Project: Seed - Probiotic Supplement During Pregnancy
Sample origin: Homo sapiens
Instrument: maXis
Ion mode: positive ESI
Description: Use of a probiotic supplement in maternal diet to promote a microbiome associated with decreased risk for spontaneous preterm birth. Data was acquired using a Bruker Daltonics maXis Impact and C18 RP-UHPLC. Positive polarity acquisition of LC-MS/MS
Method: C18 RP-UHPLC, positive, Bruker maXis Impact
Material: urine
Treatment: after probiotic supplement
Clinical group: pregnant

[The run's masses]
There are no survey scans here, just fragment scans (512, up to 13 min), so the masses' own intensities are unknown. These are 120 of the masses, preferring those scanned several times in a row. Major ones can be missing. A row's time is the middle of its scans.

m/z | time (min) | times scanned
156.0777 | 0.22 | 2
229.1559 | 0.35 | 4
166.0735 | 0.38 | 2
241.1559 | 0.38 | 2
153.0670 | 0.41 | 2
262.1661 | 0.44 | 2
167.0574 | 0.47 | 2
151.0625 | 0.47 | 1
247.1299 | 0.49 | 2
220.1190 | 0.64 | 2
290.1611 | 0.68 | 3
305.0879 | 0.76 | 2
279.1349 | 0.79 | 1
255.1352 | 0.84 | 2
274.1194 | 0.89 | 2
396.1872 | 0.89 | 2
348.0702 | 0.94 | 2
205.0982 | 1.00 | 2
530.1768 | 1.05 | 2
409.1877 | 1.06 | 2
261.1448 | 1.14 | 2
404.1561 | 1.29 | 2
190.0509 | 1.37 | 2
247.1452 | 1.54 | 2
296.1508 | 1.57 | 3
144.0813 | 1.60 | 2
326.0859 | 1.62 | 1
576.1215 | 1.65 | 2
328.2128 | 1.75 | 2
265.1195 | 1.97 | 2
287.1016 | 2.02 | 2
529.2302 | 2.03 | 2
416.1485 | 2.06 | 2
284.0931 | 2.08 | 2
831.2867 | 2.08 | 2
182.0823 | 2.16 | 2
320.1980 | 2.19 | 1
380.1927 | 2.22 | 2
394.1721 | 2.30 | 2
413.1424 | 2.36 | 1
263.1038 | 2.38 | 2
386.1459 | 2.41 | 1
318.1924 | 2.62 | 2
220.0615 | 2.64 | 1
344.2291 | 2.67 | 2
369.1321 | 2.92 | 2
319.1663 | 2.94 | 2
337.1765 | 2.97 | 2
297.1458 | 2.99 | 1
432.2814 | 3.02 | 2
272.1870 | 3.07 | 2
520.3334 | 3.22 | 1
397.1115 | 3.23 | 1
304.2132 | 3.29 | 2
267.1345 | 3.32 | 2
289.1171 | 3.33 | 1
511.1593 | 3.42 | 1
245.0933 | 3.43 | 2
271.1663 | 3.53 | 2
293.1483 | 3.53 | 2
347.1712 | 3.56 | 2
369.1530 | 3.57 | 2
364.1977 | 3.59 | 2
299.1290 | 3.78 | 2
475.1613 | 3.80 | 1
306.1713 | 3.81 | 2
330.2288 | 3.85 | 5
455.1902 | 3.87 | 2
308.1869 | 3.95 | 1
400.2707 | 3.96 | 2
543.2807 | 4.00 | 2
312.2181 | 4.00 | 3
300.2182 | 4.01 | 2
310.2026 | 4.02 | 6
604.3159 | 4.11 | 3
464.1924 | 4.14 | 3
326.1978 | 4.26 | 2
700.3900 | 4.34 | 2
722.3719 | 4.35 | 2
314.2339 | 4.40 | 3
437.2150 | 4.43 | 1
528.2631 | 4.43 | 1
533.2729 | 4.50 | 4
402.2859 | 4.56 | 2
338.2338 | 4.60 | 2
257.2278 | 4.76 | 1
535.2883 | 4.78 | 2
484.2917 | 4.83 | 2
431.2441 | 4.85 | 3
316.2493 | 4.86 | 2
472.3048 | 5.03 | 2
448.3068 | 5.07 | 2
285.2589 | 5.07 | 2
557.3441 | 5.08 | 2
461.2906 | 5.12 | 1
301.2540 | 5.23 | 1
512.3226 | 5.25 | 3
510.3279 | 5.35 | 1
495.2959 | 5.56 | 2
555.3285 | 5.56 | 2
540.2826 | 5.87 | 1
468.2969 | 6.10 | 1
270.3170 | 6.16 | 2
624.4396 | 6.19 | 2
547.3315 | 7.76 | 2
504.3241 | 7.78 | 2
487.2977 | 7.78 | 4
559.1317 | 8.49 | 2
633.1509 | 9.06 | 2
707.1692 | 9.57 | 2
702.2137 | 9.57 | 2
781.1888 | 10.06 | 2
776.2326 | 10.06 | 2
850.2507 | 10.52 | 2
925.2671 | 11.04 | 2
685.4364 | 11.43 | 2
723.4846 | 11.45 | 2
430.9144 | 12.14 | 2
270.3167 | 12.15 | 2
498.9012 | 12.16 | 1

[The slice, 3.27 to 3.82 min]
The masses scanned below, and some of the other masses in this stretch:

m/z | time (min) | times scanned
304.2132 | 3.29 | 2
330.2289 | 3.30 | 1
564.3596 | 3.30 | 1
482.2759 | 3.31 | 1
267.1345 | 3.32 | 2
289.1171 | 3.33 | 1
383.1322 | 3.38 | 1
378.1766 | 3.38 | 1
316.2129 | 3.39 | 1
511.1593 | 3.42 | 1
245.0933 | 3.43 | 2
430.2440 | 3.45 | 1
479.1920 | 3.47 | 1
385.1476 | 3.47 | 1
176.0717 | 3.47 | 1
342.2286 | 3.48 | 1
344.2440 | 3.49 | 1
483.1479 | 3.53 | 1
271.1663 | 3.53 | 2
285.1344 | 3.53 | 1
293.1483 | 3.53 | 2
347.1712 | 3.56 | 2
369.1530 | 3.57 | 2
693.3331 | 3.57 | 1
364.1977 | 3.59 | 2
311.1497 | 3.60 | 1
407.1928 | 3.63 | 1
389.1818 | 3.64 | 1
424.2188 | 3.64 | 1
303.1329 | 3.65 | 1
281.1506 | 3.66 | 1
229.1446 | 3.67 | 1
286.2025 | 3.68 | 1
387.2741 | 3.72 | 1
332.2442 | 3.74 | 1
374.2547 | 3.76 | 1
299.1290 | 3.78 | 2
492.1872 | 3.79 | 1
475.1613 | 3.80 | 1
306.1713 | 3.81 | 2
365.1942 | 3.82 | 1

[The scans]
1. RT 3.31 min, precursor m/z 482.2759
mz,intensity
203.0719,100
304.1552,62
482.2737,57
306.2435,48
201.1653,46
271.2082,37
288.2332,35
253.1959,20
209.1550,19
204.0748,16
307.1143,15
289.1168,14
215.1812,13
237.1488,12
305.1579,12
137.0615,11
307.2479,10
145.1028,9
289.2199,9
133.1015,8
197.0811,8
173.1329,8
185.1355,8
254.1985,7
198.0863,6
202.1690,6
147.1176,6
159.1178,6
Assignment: Mass differences fit C6H8O6 to 306.2435. Small ions: 159.1178 C12H15+, 147.1176 C11H15+, 145.1028 C11H13+.

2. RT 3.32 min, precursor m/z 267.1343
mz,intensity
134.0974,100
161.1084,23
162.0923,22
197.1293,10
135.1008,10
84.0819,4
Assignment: C13H19N2O4+; most likely C13H18N2O4 as [M+H]+. No structure assigned. Estimated probability 0.89. Likely class: Carboxylic acids and derivatives.
Fragment ions:
  197.1293 = C10H17N2O2+ loss of C3H2O2
  162.0923 = C10H12NO+
  161.1084 = C10H13N2+
  134.0974 = C9H12N+
Possible structures for C13H18N2O4 [M+H]+ (probability):
  CC(=O)NC(CCCCn1cccc1C=O)C(=O)O (in silico) 0.19
  other 0.81

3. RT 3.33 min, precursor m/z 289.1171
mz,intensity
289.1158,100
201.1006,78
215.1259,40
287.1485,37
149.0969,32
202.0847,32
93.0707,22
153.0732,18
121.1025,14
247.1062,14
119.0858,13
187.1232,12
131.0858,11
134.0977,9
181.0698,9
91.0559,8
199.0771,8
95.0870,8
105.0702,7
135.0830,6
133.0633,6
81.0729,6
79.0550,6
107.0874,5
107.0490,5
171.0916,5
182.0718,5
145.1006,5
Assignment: Elutes with scan 2, and the two masses fit one molecule, C13H18N2O4, as [M+H]+ there and [M+Na]+ here. That would make the ion C13H18N2NaO4+.
Fragment ions:
  289.1158 = precursor
  247.1062 = C11H16N2NaO3+ loss of C2H2O
  202.0847 = C10H13NNaO2+ loss of C3H5NO2
  201.1006 = C10H14N2NaO+ loss of C3H4O3
  199.0771 = C13H11O2+
  149.0969 = C10H13O+
  134.0977 = C9H12N+
  133.0633 = C7H10NaO+
  131.0858 = C10H11+
  121.1025 = C9H13+
  119.0858 = C9H11+
  107.0874 = C8H11+
  107.0490 = C7H7O+
  105.0702 = C8H9+
  95.0870 = C7H11+
  93.0707 = C7H9+
  91.0559 = C7H7+
  79.0550 = C6H7+

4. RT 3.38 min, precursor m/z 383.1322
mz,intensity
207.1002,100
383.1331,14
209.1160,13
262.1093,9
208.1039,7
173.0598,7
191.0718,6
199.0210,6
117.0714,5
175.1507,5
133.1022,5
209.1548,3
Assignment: C16H24NaO9+; most likely C16H24O9 as [M+Na]+. No structure assigned. Estimated probability 0.84.
Fragment ions:
  383.1331 = precursor
  209.1160 = C10H18NaO3+
  207.1002 = C10H16NaO3+
  191.0718 = C11H11O3+
  175.1507 = C13H19+
  133.1022 = C10H13+
  117.0714 = C9H9+

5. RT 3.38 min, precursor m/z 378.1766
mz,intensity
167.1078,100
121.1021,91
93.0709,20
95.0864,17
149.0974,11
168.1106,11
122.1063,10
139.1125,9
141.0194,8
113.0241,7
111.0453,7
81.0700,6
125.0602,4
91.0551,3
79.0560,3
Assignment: Comes out with scan 4, and together they fit one molecule, C16H24O9, as [M+Na]+ there and [M+NH4]+ here. So this ion is probably C16H28NO9+.
Fragment ions:
  167.1078 = C10H15O2+
  149.0974 = C10H13O+
  141.0194 = C6H5O4+
  139.1125 = C9H15O+
  125.0602 = C7H9O2+
  121.1021 = C9H13+
  111.0453 = C6H7O2+
  95.0864 = C7H11+
  93.0709 = C7H9+
  91.0551 = C7H7+
  81.0700 = C6H9+
  79.0560 = C6H7+

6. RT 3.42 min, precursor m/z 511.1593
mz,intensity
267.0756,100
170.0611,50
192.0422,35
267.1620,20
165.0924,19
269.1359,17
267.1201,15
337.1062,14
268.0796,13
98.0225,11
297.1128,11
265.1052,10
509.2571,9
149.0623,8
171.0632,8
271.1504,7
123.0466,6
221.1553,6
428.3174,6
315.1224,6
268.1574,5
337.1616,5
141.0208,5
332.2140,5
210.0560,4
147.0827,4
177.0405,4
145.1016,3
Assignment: Ion formula probably C26H24N4NaO6+. This scan alone may not settle the call. Estimated probability 0.76.
Fragment ions:
  271.1504 = C21H19+
  267.1201 = C21H15+
  170.0611 = C11H8NO+
  165.0924 = C10H13O2+
  98.0225 = C2H5NNaO2+

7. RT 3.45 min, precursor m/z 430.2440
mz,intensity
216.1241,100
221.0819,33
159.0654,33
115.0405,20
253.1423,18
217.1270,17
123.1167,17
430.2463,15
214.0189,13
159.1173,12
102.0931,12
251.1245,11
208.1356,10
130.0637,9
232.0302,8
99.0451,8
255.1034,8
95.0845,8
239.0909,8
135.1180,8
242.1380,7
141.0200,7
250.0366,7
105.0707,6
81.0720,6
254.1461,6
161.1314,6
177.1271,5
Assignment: Likely COC(=O)CCC(=O)OCCN1C(C)(C)CC(OC(=O)CCC(=O)OC)CC1(C)C (C21H35NO8, [M+H]+). This scan alone may not settle the call. Estimated probability 0.73.
Fragment ions:
  430.2463 = precursor
  221.0819 = C12H13O4+
  216.1241 = C10H18NO4+
  208.1356 = C12H18NO2+
  159.1173 = C12H15+
  159.0654 = C7H11O4+ from *CCOC(=O)CCC(=O)OC
  141.0200 = C6H5O4+
  135.1180 = C10H15+
  123.1167 = C9H15+
  115.0405 = C5H7O3+ from *C(=O)CCC(=O)OC
  105.0707 = C8H9+
  102.0931 = C5H12NO+
  99.0451 = C5H7O2+
Possible structures for C21H35NO8 [M+H]+ (probability):
  COC(=O)CCC(=O)OCCN1C(C)(C)CC(OC(=O)CCC(=O)OC)CC1(C)C 0.73
  other 0.27

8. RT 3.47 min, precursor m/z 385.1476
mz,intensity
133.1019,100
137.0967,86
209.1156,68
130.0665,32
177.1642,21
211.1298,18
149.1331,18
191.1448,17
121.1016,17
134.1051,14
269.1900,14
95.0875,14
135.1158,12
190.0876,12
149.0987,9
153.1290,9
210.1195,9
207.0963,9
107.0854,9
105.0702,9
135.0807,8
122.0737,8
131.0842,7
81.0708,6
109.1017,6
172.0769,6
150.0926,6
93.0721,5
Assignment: Ion formula probably C16H26NaO9+. Estimated probability 0.54.
Fragment ions:
  209.1156 = C10H18NaO3+
  191.1448 = C13H19O+
  177.1642 = C13H21+
  153.1290 = C10H17O+
  149.1331 = C11H17+
  137.0967 = C9H13O+
  135.0807 = C9H11O+
  133.1019 = C10H13+
  121.1016 = C9H13+
  109.1017 = C8H13+
  107.0854 = C8H11+
  105.0702 = C8H9+
  95.0875 = C7H11+
  81.0708 = C6H9+

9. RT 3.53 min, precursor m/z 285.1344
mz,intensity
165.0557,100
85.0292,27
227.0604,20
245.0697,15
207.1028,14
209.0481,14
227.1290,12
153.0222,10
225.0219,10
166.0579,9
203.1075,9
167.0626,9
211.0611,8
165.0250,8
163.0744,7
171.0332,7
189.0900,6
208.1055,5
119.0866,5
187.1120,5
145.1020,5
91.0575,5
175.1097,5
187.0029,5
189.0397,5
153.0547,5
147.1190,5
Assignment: Ion formula probably C14H21O6+. This scan alone may not settle the call. Estimated probability 0.77.
Fragment ions:
  227.1290 = C12H19O4+ loss of C2H2O2
  211.0611 = C10H11O5+ loss of C4H10O
  207.1028 = C12H15O3+ loss of C2H6O3
  203.1075 = C13H15O2+
  189.0397 = C7H9O6+ loss of C7H12
  187.1120 = C13H15O+
  165.0557 = C9H9O3+
  153.0547 = C8H9O3+
  147.1190 = C11H15+
  145.1020 = C11H13+
  119.0866 = C9H11+
  85.0292 = C4H5O2+

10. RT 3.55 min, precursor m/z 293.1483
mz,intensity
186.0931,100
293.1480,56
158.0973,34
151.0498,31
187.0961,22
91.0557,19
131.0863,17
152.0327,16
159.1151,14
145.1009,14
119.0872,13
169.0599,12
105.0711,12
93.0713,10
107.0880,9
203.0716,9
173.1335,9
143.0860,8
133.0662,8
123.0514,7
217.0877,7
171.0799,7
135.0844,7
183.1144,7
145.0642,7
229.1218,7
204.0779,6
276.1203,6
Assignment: Tentatively the lipid FA 8:1 amide of glutamine (C13H22N2O4, [M+Na]+). This scan alone may not settle the call. Estimated probability 0.53.
Fragment ions:
  293.1480 = precursor
  186.0931 = C12H12NO+
  171.0799 = C10H12NaO+
  169.0599 = C5H10N2NaO3+
  158.0973 = C11H12N+
  152.0327 = C5H7NNaO3+
  151.0498 = C5H8N2NaO2+
  145.0642 = C8H10NaO+
  143.0860 = C11H11+
  133.0662 = C9H9O+
  131.0863 = C10H11+
  119.0872 = C9H11+
  105.0711 = C8H9+
  93.0713 = C7H9+
  91.0557 = C7H7+

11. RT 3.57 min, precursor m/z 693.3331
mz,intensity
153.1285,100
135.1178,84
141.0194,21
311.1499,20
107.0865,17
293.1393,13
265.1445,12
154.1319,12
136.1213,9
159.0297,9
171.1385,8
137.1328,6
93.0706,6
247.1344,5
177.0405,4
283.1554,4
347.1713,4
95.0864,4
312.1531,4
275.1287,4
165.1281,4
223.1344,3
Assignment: Ion formula probably C32H53O16+. Estimated probability 0.80.
Fragment ions:
  347.1713 = C16H27O8+
  311.1499 = C16H23O6+
  293.1393 = C16H21O5+
  283.1554 = C15H23O5+
  265.1445 = C15H21O4+
  247.1344 = C15H19O3+
  177.0405 = C6H9O6+
  171.1385 = C10H19O2+
  159.0297 = C6H7O5+
  153.1285 = C10H17O+
  141.0194 = C6H5O4+
  137.1328 = C10H17+
  135.1178 = C10H15+
  107.0865 = C8H11+
  95.0864 = C7H11+
  93.0706 = C7H9+

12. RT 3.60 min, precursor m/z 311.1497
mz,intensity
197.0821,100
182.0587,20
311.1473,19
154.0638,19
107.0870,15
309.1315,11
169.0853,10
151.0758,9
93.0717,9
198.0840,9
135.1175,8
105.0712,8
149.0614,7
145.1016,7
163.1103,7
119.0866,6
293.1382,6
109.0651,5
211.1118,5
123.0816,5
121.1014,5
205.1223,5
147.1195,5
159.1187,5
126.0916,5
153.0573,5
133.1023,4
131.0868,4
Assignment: Ion formula probably C16H23O6+. Estimated probability 0.77.
Fragment ions:
  293.1382 = C16H21O5+ loss of H2O
  211.1118 = C15H15O+
  205.1223 = C13H17O2+
  197.0821 = C10H13O4+
  159.1187 = C12H15+
  151.0758 = C9H11O2+
  149.0614 = C9H9O2+
  145.1016 = C11H13+
  135.1175 = C10H15+
  133.1023 = C10H13+
  131.0868 = C10H11+
  123.0816 = C8H11O+
  121.1014 = C9H13+
  119.0866 = C9H11+
  109.0651 = C7H9O+
  107.0870 = C8H11+
  105.0712 = C8H9+
  93.0717 = C7H9+
Possible structures for C16H22O6 [M+H]+ (probability):
  COC1=C(OC)C(=O)C(CCC(C)CCC(=O)O)=C(C)C1=O 0.21
  COc1c(O)c(C)c2c(c1OC)OC(C)(CCC(=O)O)CC2 0.14
  other 0.65

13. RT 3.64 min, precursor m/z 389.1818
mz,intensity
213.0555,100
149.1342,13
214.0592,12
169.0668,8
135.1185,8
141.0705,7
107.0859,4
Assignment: Ion formula probably C18H29O9+. This scan alone may not settle the call. Estimated probability 0.88.
Fragment ions:
  213.0555 = C13H9O3+
  169.0668 = C12H9O+
  149.1342 = C11H17+
  141.0705 = C11H9+
  135.1185 = C10H15+

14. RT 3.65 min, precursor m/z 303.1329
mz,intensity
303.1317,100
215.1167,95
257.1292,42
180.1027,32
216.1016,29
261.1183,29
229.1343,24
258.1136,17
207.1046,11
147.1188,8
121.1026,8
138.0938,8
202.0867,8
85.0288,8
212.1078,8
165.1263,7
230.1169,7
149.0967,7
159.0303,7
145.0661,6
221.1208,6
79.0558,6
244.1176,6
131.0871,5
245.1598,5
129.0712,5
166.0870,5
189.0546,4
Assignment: C14H20N2NaO4+; most likely C14H20N2O4 as [M+Na]+. No structure assigned. This ion alone may not settle the call. Estimated probability 0.77.
Fragment ions:
  303.1317 = precursor
  258.1136 = C13H17NNaO3+ loss of CH3NO
  257.1292 = C13H18N2NaO2+ loss of CH2O2
  230.1169 = C12H17NNaO2+ loss of C2H3NO2
  216.1016 = C11H15NNaO2+ loss of C3H5NO2
  215.1167 = C11H16N2NaO+ loss of C3H4O3
  207.1046 = C12H15O3+ loss of C2H5N2NaO
  180.1027 = C10H14NO2+
  166.0870 = C9H12NO2+
  149.0967 = C10H13O+
  147.1188 = C11H15+
  145.0661 = C10H9O+
  131.0871 = C10H11+
  129.0712 = C10H9+
  121.1026 = C9H13+
  85.0288 = C4H5O2+
  79.0558 = C6H7+

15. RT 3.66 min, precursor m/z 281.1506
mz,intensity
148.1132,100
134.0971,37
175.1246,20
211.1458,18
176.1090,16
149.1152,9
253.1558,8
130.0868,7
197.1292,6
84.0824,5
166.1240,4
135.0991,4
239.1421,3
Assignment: Comes out with scan 14, and the two masses fit one molecule, C14H20N2O4, as [M+Na]+ there and [M+H]+ here. The ion is then C14H21N2O4+.
Fragment ions:
  253.1558 = C13H21N2O3+ loss of CO
  211.1458 = C11H19N2O2+ loss of C3H2O2
  197.1292 = C10H17N2O2+ loss of C4H4O2
  176.1090 = C11H14NO+
  175.1246 = C11H15N2+
  166.1240 = C10H16NO+
  148.1132 = C10H14N+
  134.0971 = C9H12N+
  130.0868 = C6H12NO2+
  84.0824 = C5H10N+
Possible structures for C14H20N2O4 [M+H]+ (probability):
  CC(=O)NC(CCCCn1c(C)ccc1C=O)C(=O)O (in silico) 0.17
  other 0.83

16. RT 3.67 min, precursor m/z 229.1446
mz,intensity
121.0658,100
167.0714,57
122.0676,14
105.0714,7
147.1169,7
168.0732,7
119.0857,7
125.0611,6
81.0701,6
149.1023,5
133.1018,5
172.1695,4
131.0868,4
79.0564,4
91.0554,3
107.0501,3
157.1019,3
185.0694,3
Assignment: C12H21O4+; most likely C12H20O4 as [M+H]+. No structure assigned. Estimated probability 0.87.
Fragment ions:
  167.0714 = C9H11O3+
  147.1169 = C11H15+
  133.1018 = C10H13+
  131.0868 = C10H11+
  125.0611 = C7H9O2+
  121.0658 = C8H9O+
  119.0857 = C9H11+
  105.0714 = C8H9+
  81.0701 = C6H9+

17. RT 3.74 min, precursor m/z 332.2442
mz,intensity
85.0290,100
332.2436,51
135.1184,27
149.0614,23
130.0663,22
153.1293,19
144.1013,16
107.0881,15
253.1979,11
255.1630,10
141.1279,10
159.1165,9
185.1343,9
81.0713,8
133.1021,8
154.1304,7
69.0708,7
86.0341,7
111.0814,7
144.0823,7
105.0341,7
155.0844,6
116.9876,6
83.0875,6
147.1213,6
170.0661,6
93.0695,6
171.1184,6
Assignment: Tentatively the lipid CAR 10:0;O (C17H33NO5, [M+H]+). Estimated probability 0.56.
Fragment ions:
  332.2436 = precursor
  255.1630 = C14H23O4+
  185.1343 = C14H17+
  171.1184 = C13H15+
  153.1293 = C10H17O+
  149.0614 = C9H9O2+
  144.0823 = C10H10N+
  141.1279 = C9H17O+
  135.1184 = C10H15+
  133.1021 = C10H13+
  130.0663 = C9H8N+
  111.0814 = C7H11O+
  105.0341 = C7H5O+
  93.0695 = C7H9+
  85.0290 = C4H5O2+
  81.0713 = C6H9+
  69.0708 = C5H9+

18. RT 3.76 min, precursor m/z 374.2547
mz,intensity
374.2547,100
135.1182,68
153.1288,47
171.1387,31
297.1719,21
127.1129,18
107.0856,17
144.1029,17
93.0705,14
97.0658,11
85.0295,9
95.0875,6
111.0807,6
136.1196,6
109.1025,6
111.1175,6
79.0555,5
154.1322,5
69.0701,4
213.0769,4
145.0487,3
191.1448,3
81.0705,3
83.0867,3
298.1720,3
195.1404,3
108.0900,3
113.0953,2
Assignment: C19H36NO6+; most likely C19H35NO6 as [M+H]+. No structure assigned. Estimated probability 0.80.
Fragment ions:
  374.2547 = precursor
  297.1719 = C16H25O5+
  191.1448 = C13H19O+
  171.1387 = C10H19O2+
  153.1288 = C10H17O+
  144.1029 = C7H14NO2+
  135.1182 = C10H15+
  127.1129 = C8H15O+
  111.1175 = C8H15+
  111.0807 = C7H11O+
  109.1025 = C8H13+
  107.0856 = C8H11+
  97.0658 = C6H9O+
  95.0875 = C7H11+
  93.0705 = C7H9+
  85.0295 = C4H5O2+
  83.0867 = C6H11+
  81.0705 = C6H9+
  79.0555 = C6H7+
  69.0701 = C5H9+
Possible structures for C19H35NO6 [M+H]+ (probability):
  CCCCCC(O)C1CCC(CC(=O)OC(CC(=O)[O-])C[N+](C)(C)C)O1 (in silico) 0.12
  other 0.88

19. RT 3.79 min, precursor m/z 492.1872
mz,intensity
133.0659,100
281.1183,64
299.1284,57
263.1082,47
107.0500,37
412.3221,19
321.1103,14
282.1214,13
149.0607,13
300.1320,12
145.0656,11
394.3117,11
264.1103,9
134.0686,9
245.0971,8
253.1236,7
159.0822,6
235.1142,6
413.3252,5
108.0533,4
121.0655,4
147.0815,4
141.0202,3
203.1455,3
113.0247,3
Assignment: [M+NH4]+ of C24H26O10; a weak lead is Enterolactone 3''-glucuronide, O=C1OCC(Cc2cccc(OC3OC(C(=O)O)C(O)C(O)C3O)c2)C1Cc1cccc(O)c1 or something close to it. Estimated probability 0.51. Likely class: Lignan glycosides.
Fragment ions:
  299.1284 = C18H19O4+
  281.1183 = C18H17O3+
  263.1082 = C18H15O2+
  253.1236 = C17H17O2+
  245.0971 = C18H13O+
  235.1142 = C17H15O+
  159.0822 = C11H11O+
  149.0607 = C9H9O2+
  145.0656 = C10H9O+
  133.0659 = C9H9O+
  107.0500 = C7H7O+
Possible structures for C24H26O10 [M+NH4]+ (probability):
  Enterolactone 3''-glucuronide, O=C1OCC(Cc2cccc(OC3OC(C(=O)O)C(O)C(O)C3O)c2)C1Cc1cccc(O)c1 0.26
  Enterolactone 3'-glucuronide, O=C1OCC(Cc2cccc(O)c2)C1Cc1cccc(OC2OC(C(=O)O)C(O)C(O)C2O)c1 0.24
  other 0.50

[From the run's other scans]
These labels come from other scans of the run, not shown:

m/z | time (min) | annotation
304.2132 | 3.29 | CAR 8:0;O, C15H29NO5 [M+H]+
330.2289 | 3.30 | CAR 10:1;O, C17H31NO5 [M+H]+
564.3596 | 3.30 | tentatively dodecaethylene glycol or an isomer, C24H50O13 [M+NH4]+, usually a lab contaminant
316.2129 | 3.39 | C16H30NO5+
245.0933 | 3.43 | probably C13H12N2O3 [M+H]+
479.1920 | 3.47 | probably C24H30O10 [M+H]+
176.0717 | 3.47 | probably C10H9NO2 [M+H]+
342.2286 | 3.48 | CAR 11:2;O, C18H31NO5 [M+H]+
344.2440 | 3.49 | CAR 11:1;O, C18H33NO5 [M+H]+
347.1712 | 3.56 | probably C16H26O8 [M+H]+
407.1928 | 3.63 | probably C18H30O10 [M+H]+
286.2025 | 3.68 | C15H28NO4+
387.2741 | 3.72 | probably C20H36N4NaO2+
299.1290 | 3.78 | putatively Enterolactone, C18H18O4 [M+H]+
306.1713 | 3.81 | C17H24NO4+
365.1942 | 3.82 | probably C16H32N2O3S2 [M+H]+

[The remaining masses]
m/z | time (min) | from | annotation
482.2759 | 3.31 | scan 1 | unlabelled
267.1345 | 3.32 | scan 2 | probably C13H18N2O4 [M+H]+
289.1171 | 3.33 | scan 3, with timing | probably [M+Na]+ of the molecule that gives 267.1345 (C13H18N2O4)
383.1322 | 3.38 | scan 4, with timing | probably [M+Na]+ of the molecule that gives 378.1766 (C16H24O9)
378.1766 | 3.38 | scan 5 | probably C16H24O9 [M+NH4]+
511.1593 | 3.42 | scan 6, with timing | probably [2M+Na]+ of the molecule that gives 245.0933 (C13H12N2O3)
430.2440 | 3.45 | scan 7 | likely COC(=O)CCC(=O)OCCN1C(C)(C)CC(OC(=O)CCC(=O)OC)CC1(C)C, C21H35NO8 [M+H]+, usually a lab contaminant
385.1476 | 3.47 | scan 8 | tentatively C16H26NaO9+
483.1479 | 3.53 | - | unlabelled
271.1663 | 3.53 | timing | probably [M+H]+ of the molecule that gives 293.1483 (tentatively FA 8:1 amide of glutamine)
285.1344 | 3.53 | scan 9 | tentatively C14H21O6+
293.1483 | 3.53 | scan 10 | tentatively FA 8:1 amide of glutamine, C13H22N2O4 [M+Na]+
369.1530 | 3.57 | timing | probably [M+Na]+ of the molecule that gives 347.1712 (C16H26O8)
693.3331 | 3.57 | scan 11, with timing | probably [2M+H]+ of the molecule that gives 347.1712 (C16H26O8)
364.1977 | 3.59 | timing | probably [M+NH4]+ of the molecule that gives 347.1712 (C16H26O8)
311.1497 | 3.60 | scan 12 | tentatively C16H23O6+
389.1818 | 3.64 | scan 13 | tentatively C18H29O9+
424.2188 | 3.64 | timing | probably [M+NH4]+ of the molecule that gives 407.1928 (C18H30O10)
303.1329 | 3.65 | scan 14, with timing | probably [M+Na]+ of the molecule that gives 281.1506 (C14H20N2O4)
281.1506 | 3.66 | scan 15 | probably C14H20N2O4 [M+H]+
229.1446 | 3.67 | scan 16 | probably C12H20O4 [M+H]+
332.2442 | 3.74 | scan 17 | tentatively CAR 10:0;O, C17H33NO5 [M+H]+
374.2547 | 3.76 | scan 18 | probably C19H35NO6 [M+H]+
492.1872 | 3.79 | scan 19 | tentatively Enterolactone 3''-glucuronide or an isomer, C24H26O10 [M+NH4]+
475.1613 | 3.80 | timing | probably [M+H]+ of the molecule that gives 492.1872 (tentatively Enterolactone 3''-glucuronide or an isomer)

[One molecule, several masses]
- At 3.32 min, 2 masses probably come from one molecule, C13H18N2O4: 267.1345 [M+H]+ and 289.1171 [M+Na]+.
- At 3.38 min, 2 masses probably come from one molecule, C16H24O9: 378.1766 [M+NH4]+ and 383.1322 [M+Na]+.
- At 3.43 min, 2 masses probably come from one molecule, C13H12N2O3: 245.0933 [M+H]+ and 511.1593 [2M+Na]+.
- At 3.53 min, 2 masses probably come from one molecule, tentatively FA 8:1 amide of glutamine (C13H22N2O4): 293.1483 [M+Na]+ and 271.1663 [M+H]+.
- At 3.56 min, 4 masses probably come from one molecule, C16H26O8: 347.1712 [M+H]+, 369.1530 [M+Na]+, 364.1977 [M+NH4]+ and 693.3331 [2M+H]+.
- At 3.63 min, 2 masses probably come from one molecule, C18H30O10: 407.1928 [M+H]+ and 424.2188 [M+NH4]+.
- At 3.66 min, 2 masses probably come from one molecule, C14H20N2O4: 281.1506 [M+H]+ and 303.1329 [M+Na]+.
- At 3.79 min, 2 masses probably come from one molecule, tentatively Enterolactone 3''-glucuronide or an isomer (C24H26O10): 492.1872 [M+NH4]+ and 475.1613 [M+H]+.